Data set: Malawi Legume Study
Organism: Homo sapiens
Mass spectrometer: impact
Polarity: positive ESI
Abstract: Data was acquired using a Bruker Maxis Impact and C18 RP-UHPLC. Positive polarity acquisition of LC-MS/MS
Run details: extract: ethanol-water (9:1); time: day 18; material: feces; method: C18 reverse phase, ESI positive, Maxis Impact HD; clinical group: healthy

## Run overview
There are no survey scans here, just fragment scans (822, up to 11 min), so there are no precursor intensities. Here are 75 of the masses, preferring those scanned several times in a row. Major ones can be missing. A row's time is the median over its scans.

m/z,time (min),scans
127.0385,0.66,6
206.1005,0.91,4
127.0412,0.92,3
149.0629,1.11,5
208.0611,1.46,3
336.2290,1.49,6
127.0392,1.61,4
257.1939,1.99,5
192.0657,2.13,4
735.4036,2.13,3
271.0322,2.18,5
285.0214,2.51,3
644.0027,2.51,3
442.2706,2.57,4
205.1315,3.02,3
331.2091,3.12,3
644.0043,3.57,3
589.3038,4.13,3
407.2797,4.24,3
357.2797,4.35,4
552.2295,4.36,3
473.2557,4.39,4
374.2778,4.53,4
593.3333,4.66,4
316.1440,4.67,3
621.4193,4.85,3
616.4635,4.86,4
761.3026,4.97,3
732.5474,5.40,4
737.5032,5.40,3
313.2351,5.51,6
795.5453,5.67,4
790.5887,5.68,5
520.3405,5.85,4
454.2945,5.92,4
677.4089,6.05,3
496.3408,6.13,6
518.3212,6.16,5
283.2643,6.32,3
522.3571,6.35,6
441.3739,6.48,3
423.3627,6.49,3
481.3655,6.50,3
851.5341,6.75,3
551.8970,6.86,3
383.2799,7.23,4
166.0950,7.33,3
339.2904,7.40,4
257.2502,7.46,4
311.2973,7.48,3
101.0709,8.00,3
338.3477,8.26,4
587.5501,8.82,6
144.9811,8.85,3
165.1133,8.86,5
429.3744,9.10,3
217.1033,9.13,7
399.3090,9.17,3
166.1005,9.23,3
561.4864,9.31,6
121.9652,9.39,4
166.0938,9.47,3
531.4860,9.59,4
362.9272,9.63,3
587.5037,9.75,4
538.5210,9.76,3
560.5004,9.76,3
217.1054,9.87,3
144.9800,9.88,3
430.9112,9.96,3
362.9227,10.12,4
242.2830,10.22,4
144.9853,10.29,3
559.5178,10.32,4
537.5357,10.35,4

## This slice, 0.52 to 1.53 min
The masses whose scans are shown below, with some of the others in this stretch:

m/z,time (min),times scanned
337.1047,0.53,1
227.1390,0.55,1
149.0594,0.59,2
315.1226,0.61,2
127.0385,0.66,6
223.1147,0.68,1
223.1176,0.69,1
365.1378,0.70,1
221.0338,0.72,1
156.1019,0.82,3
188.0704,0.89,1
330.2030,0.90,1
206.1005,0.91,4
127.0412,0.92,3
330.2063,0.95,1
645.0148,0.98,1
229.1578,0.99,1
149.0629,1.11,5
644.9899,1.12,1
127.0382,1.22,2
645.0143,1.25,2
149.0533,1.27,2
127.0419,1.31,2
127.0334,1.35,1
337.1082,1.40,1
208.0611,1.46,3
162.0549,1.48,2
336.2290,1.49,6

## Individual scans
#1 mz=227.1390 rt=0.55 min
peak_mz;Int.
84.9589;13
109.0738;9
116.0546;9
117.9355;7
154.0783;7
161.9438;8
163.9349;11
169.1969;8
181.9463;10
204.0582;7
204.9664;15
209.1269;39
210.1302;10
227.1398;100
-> Best ion formula, uncertain: C11H19N2O3+.

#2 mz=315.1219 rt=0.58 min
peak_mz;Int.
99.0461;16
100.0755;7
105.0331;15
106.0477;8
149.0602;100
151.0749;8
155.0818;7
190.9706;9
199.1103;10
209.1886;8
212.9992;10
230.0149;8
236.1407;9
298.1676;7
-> Fragment formulas: 199.1103 C14H15O+, 151.0749 C9H11O2+, 149.0602 C9H9O2+, 105.0331 C7H5O+. [M+H]+ of C18H18O5; a weak lead is Diethylene glycol dibenzoate, O=C(OCCOCCOC(=O)c1ccccc1)c1ccccc1 or something close to it.
Candidates for C18H18O5 [M+H]+, with the chance of each: Diethylene glycol dibenzoate, O=C(OCCOCCOC(=O)c1ccccc1)c1ccccc1: 0.45; something else: 0.55

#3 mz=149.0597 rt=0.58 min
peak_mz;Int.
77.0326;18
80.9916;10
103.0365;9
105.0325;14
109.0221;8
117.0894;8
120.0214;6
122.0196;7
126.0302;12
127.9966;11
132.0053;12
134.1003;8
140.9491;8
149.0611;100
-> Best ion formula, uncertain: C9H9O2+. A better scan would help confirm this.

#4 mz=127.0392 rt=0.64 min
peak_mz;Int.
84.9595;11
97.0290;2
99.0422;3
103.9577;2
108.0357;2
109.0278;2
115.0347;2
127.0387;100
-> Neutral losses: H2O to 109.0278, CH2O to 97.0290. Best ion formula, uncertain: C6H7O3+. A better scan would help confirm this.

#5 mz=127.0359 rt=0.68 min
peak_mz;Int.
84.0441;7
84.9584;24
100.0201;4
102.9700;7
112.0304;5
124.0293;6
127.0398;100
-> Reads as inorganic or metal-containing ion. A better scan would help confirm this.

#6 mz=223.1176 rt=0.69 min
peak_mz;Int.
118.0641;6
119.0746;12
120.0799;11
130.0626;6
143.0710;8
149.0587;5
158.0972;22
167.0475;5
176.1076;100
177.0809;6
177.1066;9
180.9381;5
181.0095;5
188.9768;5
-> Unknown.

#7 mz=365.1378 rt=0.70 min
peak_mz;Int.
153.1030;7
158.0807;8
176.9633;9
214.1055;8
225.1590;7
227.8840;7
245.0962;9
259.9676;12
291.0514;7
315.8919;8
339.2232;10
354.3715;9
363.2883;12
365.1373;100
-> Best ion formula, uncertain: C20H22NaO5+. Another ion of the same compound would help confirm this.

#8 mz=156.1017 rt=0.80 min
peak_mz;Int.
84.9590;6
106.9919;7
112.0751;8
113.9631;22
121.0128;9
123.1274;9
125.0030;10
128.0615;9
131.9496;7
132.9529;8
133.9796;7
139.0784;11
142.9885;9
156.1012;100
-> Best ion formula, uncertain: C8H14NO2+.

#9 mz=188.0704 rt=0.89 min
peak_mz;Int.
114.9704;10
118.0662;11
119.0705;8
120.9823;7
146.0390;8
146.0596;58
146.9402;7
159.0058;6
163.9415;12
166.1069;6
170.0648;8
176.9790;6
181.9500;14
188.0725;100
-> Neutral losses: C2H2O to 146.0596. Fragments with one fitting formula: 118.0662 C8H8N+. Candidate ion formulas, none certain: C11H10NO2+, score 0.09. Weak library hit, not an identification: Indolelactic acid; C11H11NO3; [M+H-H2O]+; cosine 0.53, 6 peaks.

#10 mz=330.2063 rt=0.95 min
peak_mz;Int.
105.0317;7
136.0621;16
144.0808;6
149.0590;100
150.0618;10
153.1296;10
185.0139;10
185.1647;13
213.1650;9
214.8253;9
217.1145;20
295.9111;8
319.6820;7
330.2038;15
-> Peaks explained: 213.1650 C16H21+, 149.0590 C9H9O2+, 144.0808 C10H10N+. Best ion formula, uncertain: C20H28NO3+.

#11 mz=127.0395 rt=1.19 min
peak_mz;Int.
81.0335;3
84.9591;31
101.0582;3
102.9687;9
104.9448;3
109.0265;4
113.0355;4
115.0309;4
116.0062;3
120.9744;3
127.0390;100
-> Reads as inorganic or metal-containing ion.

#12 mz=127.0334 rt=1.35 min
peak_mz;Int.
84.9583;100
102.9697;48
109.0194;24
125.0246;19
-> Reads as inorganic or metal-containing ion.

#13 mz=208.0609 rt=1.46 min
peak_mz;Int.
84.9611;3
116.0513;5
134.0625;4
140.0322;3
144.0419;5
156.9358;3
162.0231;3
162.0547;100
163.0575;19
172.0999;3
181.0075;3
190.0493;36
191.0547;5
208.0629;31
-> Neutral losses: H2O to 190.0493, CH2O2 to 162.0547. C10H10NO4+; most likely C10H9NO4 as [M+H]+. No structure assigned. A better scan would help confirm this.

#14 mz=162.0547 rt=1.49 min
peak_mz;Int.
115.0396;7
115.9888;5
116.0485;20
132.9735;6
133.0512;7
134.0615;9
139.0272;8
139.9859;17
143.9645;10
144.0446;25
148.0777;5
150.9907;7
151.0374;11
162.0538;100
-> Neutral losses: H2O to 144.0446, CH2O2 to 116.0485. Fragment formulas: 144.0446 C9H6NO+, 116.0485 C8H6N+. Composition C9H8NO2+; not identified further. Possibly formed in the source.

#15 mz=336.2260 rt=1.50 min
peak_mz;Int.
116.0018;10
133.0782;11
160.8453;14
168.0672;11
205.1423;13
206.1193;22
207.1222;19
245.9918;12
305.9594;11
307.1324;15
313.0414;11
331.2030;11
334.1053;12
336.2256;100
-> Best ion formula, uncertain: C18H30N3O3+. A better scan would help confirm this.

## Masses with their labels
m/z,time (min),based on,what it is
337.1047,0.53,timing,"probably [M+Na]+ of the molecule that gives 315.1226 (tentatively Diethylene glycol dibenzoate or an isomer), usually a lab contaminant"
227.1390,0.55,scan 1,tentatively C11H19N2O3+
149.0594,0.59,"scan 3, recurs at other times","tentatively C9H9O2+ (perhaps background, or a peak's tail)"
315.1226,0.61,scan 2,"tentatively Diethylene glycol dibenzoate or an isomer, C18H18O5 [M+H]+, usually a lab contaminant"
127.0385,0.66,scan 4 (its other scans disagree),tentatively C6H7O3+
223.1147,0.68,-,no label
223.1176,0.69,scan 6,no label
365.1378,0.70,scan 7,tentatively C20H22NaO5+
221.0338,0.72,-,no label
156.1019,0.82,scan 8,tentatively C8H14NO2+
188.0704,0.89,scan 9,no label
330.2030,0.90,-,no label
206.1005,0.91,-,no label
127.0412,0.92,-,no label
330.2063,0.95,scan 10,tentatively C20H28NO3+
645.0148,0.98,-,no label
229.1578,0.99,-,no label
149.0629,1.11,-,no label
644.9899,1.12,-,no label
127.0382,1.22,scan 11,probably an inorganic or metal-containing ion
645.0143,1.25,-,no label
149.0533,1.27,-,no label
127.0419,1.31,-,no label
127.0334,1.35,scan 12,probably an inorganic or metal-containing ion
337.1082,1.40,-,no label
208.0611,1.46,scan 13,probably C10H9NO4 [M+H]+
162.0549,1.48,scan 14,probably C9H8NO2+
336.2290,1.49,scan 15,tentatively C18H30N3O3+

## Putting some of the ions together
- At 0.61 min, 2 masses probably come from one molecule, tentatively Diethylene glycol dibenzoate or an isomer (C18H18O5), usually a lab contaminant: 315.1226 [M+H]+ and 337.1047 [M+Na]+.